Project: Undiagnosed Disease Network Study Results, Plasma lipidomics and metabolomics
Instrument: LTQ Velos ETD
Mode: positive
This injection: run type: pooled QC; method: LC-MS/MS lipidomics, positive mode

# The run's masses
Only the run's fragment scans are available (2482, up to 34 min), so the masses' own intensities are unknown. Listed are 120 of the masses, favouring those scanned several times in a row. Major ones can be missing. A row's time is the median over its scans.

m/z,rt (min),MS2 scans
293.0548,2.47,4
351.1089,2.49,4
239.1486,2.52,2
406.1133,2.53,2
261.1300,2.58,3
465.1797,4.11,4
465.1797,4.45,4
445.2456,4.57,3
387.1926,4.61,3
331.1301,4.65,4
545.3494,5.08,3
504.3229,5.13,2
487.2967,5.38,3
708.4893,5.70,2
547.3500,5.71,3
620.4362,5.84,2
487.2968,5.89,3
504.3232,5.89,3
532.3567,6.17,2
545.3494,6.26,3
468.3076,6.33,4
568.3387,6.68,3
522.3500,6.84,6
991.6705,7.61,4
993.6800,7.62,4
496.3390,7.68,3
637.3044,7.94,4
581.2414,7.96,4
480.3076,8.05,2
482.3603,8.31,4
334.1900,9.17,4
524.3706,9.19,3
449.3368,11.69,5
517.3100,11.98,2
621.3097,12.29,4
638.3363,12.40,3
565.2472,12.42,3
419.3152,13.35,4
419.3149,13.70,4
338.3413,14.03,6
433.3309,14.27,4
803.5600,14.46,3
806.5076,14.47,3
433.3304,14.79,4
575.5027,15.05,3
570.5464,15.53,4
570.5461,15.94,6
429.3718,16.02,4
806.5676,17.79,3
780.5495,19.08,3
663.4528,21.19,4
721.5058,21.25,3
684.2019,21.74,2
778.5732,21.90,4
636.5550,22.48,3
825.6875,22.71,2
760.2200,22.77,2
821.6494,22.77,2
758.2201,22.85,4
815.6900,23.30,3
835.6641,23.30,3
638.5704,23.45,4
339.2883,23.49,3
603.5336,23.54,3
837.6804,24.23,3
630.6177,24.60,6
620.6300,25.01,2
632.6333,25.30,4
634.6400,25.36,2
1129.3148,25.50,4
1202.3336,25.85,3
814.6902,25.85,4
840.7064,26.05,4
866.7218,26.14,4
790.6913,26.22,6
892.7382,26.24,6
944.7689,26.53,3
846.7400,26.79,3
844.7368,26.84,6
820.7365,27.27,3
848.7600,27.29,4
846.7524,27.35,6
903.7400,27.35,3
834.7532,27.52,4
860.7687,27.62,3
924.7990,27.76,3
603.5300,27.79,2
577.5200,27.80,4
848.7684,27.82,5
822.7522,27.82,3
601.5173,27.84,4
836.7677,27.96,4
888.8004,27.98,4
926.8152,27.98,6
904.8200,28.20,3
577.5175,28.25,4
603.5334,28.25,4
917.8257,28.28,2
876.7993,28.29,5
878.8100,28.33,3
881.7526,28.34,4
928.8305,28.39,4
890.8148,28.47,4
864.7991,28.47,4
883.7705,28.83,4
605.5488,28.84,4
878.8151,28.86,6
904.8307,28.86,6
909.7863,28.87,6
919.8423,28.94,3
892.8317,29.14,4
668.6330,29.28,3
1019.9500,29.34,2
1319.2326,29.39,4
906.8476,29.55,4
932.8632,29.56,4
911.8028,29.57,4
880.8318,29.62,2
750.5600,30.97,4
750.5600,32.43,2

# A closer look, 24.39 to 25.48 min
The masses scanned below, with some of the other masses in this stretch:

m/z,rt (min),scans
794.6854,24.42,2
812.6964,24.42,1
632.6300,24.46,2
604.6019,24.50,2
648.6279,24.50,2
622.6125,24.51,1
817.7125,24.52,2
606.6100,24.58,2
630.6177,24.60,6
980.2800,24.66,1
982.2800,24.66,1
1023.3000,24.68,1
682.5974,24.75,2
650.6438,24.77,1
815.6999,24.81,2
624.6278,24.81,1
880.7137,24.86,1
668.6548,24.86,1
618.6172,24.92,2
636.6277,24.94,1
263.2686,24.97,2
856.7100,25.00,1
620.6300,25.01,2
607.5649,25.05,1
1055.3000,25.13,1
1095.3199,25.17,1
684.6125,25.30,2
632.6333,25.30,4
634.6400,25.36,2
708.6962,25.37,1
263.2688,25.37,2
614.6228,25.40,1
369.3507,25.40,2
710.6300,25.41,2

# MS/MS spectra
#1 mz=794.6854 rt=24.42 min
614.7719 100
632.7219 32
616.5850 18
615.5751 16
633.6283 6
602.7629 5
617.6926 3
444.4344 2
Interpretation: Best ion formula, uncertain: C48H92NO7+. Much of the strong signal is not assigned to this ion.

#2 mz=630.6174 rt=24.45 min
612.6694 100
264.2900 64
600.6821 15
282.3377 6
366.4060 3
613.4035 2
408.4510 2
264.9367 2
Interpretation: Best ion formula, uncertain: C42H80NO2+. A better scan would help confirm this. Much of the strong signal is not assigned to this ion.

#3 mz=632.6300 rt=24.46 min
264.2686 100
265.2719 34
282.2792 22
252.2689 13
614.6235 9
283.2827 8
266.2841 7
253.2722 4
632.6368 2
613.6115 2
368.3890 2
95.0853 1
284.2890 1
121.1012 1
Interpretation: [M+H-H2O]+ of Cer 18:1;O2/24:0, C42H83NO3 (rule-based lipid annotation).
Peak formulas, by exact mass: 632.6368 C42H82NO2+ (precursor) | 614.6235 C42H80NO+ | 282.2792 C18H36NO+ | 266.2841 C18H36N+ | 264.2686 C18H34N+ | 252.2689 C17H34N+

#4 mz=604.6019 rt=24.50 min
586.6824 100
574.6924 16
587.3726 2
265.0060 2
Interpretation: Composition C40H78NO2+; not identified further. A better scan would help confirm this. Much of the strong signal is not assigned to this ion.

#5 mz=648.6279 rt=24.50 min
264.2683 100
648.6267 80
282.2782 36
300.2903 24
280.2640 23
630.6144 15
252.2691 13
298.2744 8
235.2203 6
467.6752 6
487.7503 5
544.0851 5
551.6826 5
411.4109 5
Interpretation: Cer 18:1;O2/24:1, C42H81NO3, [M+H]+; ceramide by its class-specific fragments.
Peak formulas, by exact mass: 648.6267 C42H82NO3+ (precursor) | 300.2903 C18H38NO2+ | 298.2744 C18H36NO2+ | 282.2782 C18H36NO+ | 280.2640 C18H34NO+ | 264.2683 C18H34N+ | 252.2691 C17H34N+

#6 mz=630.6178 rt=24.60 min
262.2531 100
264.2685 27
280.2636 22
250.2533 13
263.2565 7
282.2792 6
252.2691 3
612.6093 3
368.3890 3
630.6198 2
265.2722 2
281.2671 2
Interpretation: Composition C42H80NO2+; not identified further. Class: Fatty Acyls.
Peak formulas, by exact mass: 630.6198 C42H80NO2+ (precursor) | 282.2792 C18H36NO+ | 280.2636 C18H34NO+ | 264.2685 C18H34N+ | 262.2531 C18H32N+ | 250.2533 C17H32N+

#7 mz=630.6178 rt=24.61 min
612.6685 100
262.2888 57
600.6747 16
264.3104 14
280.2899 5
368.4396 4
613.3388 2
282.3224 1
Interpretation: Composition C42H80NO2+; not identified further. A better scan would help confirm this. Much of the strong signal is not assigned to this ion.

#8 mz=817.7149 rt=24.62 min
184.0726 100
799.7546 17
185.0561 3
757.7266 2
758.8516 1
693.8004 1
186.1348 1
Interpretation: sphingomyelin; SM 42:0;O2; C47H97N2O6P; [M+H]+.
Peak formulas, by exact mass: 184.0726 C5H15NO4P+

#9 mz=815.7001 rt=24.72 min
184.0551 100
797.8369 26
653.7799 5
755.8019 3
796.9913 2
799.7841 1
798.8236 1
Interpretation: Composition C47H96N2O6P+; not identified further. A better scan would help confirm this. Much of the strong signal is not assigned to this ion.

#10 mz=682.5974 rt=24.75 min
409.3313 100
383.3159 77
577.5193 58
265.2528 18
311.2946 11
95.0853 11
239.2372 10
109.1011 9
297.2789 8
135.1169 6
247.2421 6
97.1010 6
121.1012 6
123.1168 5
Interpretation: Likely formula C41H76O6 ([M+NH4]+, ion C41H80NO6+).
Peak formulas, by exact mass: 577.5193 C37H69O4+ | 409.3313 C25H45O4+ | 383.3159 C23H43O4+ | 311.2946 C20H39O2+ | 297.2789 C19H37O2+ | 265.2528 C18H33O+ | 247.2421 C18H31+ | 239.2372 C16H31O+ | 135.1169 C10H15+ | 123.1168 C9H15+ | 121.1012 C9H13+ | 109.1011 C8H13+ | 97.1010 C7H13+ | 95.0853 C7H11+

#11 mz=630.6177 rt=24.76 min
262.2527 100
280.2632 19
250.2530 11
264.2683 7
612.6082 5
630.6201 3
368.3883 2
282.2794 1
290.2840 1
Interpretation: Composition C42H80NO2+; not identified further.
Peak formulas, by exact mass: 630.6201 C42H80NO2+ (precursor) | 612.6082 C42H78NO+ | 280.2632 C18H34NO+ | 264.2683 C18H34N+ | 262.2527 C18H32N+ | 250.2530 C17H32N+

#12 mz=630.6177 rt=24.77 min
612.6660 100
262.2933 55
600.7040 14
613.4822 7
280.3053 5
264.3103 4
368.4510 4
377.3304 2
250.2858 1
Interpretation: Composition C42H80NO2+; not identified further. A better scan would help confirm this. Much of the strong signal is not assigned to this ion.

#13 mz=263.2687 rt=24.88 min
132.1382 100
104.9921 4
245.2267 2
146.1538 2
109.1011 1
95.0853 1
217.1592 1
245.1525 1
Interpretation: Best ion formula, uncertain: C14H35N2O2+.
Peak formulas, by exact mass: 132.1382 C7H18NO+

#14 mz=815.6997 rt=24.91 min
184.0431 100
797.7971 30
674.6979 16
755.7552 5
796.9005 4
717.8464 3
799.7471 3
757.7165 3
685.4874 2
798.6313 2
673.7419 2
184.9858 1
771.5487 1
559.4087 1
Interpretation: Best ion formula, uncertain: C47H96N2O6P+.

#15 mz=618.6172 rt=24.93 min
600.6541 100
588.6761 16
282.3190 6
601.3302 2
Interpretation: Reads as inorganic or metal-containing ion. A better scan would help confirm this.

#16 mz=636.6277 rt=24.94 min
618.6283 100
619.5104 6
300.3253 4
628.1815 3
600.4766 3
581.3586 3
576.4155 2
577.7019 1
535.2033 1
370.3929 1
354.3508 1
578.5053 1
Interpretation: Composition C41H82NO3+; not identified further. Much of the strong signal is not assigned to this ion.

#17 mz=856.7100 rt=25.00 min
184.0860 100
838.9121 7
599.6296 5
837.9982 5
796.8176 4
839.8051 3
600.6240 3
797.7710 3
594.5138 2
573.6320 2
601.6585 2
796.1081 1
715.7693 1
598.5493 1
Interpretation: Best ion formula, uncertain: C50H99NO7P+. A better scan would help confirm this.

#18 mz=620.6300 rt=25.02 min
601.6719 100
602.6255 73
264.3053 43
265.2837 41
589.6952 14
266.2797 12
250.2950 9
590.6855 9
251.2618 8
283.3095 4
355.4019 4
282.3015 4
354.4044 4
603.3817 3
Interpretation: Reads as inorganic or metal-containing ion. A better scan would help confirm this.

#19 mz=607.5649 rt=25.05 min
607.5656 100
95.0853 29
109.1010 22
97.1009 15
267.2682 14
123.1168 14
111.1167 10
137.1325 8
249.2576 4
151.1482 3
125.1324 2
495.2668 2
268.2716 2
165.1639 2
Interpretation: Composition C39H75O4+; not identified further. Class: Glycerolipids.
Peak formulas, by exact mass: 607.5656 C39H75O4+ (precursor) | 267.2682 C18H35O+ | 249.2576 C18H33+ | 165.1639 C12H21+ | 151.1482 C11H19+ | 137.1325 C10H17+ | 125.1324 C9H17+ | 123.1168 C9H15+ | 111.1167 C8H15+ | 109.1010 C8H13+ | 97.1009 C7H13+ | 95.0853 C7H11+

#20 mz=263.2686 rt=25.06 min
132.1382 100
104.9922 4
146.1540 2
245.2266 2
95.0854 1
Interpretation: Best ion formula, uncertain: C14H35N2O2+.
Peak formulas, by exact mass: 132.1382 C7H18NO+

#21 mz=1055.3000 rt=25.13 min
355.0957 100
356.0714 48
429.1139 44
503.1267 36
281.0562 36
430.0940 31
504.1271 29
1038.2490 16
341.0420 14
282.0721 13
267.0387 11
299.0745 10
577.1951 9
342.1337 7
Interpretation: Reads as siloxane background ion. A better scan would help confirm this.

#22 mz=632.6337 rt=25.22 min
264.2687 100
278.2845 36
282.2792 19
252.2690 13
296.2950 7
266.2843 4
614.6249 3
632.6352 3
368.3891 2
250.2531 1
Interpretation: Cer 42:1;O2, C42H83NO3, [M+H-H2O]+; ceramide by its class-specific fragments.
Peak formulas, by exact mass: 632.6352 C42H82NO2+ (precursor) | 296.2950 C19H38NO+ | 282.2792 C18H36NO+ | 278.2845 C19H36N+ | 266.2843 C18H36N+ | 264.2687 C18H34N+ | 252.2690 C17H34N+

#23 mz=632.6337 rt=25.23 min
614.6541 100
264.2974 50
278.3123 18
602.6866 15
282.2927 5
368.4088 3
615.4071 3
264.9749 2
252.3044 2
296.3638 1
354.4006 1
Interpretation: Best ion formula, uncertain: C42H82NO2+. A better scan would help confirm this. Much of the strong signal is not assigned to this ion.

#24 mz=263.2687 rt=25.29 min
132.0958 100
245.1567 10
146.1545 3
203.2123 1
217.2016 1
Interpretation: Best ion formula, uncertain: C14H35N2O2+. A better scan would help confirm this. Much of the strong signal is not assigned to this ion.

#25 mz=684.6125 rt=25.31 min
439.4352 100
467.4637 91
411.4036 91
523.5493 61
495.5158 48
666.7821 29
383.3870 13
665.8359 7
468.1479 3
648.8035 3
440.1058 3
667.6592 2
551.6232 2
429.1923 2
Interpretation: Composition C41H82NO6+; not identified further. A better scan would help confirm this.

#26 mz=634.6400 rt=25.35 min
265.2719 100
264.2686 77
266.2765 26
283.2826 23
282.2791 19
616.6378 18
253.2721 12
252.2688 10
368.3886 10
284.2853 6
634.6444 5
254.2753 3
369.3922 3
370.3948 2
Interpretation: Composition C42H82NO2+; not identified further. What was isolated is the M+2 isotope of that ion.

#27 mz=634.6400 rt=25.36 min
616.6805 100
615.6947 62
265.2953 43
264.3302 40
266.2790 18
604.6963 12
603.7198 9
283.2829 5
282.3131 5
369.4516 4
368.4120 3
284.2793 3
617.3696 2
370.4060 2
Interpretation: Best ion formula, uncertain: C42H82NO2+. What was isolated is the M+2 isotope of that ion.

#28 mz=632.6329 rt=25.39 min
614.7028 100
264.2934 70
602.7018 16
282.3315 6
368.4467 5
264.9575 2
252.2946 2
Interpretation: Best ion formula, uncertain: C42H82NO2+. A better scan would help confirm this. Much of the strong signal is not assigned to this ion.

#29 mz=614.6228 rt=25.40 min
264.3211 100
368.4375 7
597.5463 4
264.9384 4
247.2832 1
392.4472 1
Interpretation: Best ion formula, uncertain: C42H80NO+. Another ion of the same compound would help confirm this. Much of the strong signal is not assigned to this ion.

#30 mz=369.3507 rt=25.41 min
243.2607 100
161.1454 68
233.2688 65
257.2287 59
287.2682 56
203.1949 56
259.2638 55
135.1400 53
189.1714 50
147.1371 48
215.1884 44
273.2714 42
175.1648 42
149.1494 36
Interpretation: Composition C27H45+; not identified further. A better scan would help confirm this. Much of the strong signal is not assigned to this ion.

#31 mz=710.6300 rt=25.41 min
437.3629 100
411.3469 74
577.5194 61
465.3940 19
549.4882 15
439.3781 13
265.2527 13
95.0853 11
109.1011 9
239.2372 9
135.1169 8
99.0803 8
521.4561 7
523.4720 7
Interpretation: [M+NH4]+ of TG 40:1, C43H80O6 (rule-based lipid annotation).
Peak formulas, by exact mass: 577.5194 C37H69O4+ | 549.4882 C35H65O4+ | 523.4720 C33H63O4+ | 521.4561 C33H61O4+ | 465.3940 C29H53O4+ | 439.3781 C27H51O4+ | 437.3629 C27H49O4+ | 411.3469 C25H47O4+ | 265.2527 C18H33O+ | 239.2372 C16H31O+ | 135.1169 C10H15+ | 109.1011 C8H13+ | 99.0803 C6H11O+ | 95.0853 C7H11+

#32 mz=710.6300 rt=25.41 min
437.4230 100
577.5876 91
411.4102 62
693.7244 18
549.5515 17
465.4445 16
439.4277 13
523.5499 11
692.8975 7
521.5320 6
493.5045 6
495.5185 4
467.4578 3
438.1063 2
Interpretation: Composition C43H84NO6+; not identified further. A better scan would help confirm this.

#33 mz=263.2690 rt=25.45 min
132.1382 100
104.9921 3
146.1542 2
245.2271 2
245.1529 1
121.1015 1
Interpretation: Best ion formula, uncertain: C14H35N2O2+.
Peak formulas, by exact mass: 132.1382 C7H18NO+

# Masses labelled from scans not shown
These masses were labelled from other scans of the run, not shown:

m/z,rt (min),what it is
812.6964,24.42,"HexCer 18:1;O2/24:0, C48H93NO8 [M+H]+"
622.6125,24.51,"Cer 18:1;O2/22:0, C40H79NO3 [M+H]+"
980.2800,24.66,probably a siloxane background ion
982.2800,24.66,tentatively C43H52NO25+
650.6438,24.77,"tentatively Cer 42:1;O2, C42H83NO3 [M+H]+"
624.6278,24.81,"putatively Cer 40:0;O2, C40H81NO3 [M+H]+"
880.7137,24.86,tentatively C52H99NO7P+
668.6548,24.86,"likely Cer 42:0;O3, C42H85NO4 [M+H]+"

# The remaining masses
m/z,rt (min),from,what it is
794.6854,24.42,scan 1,tentatively C48H92NO7+ (the spectrum may be mixed)
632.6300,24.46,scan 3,"Cer 18:1;O2/24:0, C42H83NO3 [M+H-H2O]+"
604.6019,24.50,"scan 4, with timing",probably [M+H-H2O]+ of the molecule that gives 622.6125 (Cer 18:1;O2/22:0)
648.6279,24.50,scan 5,"Cer 18:1;O2/24:1, C42H81NO3 [M+H]+"
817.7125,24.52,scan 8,"SM 42:0;O2, C47H97N2O6P [M+H]+"
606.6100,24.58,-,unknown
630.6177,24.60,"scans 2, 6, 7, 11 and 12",tentatively C42H80NO2+ (the spectrum may be mixed)
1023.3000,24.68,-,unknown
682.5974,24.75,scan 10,probably C41H76O6 [M+NH4]+
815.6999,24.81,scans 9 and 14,probably C47H96N2O6P+ (the spectrum may be mixed)
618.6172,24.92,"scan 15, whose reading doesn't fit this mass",unknown
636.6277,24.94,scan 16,probably C41H82NO3+ (the spectrum may be mixed)
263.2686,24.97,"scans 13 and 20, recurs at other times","tentatively C14H35N2O2+ (perhaps background, or a peak's tail)"
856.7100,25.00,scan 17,tentatively C50H99NO7P+
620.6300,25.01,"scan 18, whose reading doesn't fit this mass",unknown
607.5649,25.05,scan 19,C39H75O4+
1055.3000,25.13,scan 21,probably a siloxane background ion
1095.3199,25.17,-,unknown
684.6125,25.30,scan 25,probably C41H82NO6+
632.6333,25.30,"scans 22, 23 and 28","Cer 42:1;O2, C42H83NO3 [M+H-H2O]+"
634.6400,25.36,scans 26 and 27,perhaps an isotope peak of C42H82NO2+
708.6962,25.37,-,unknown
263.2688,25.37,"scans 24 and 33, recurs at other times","tentatively C14H35N2O2+ (the spectrum may be mixed) (perhaps background, or a peak's tail)"
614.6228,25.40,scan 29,tentatively C42H80NO+ (the spectrum may be mixed)
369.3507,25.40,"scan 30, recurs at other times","probably C27H45+ (the spectrum may be mixed) (perhaps background, or a peak's tail)"
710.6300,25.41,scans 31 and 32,"TG 40:1, C43H80O6 [M+NH4]+"

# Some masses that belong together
- At 24.51 min, 2 masses probably come from one molecule, Cer 18:1;O2/22:0 (C40H79NO3): 622.6125 [M+H]+ and 604.6019 [M+H-H2O]+.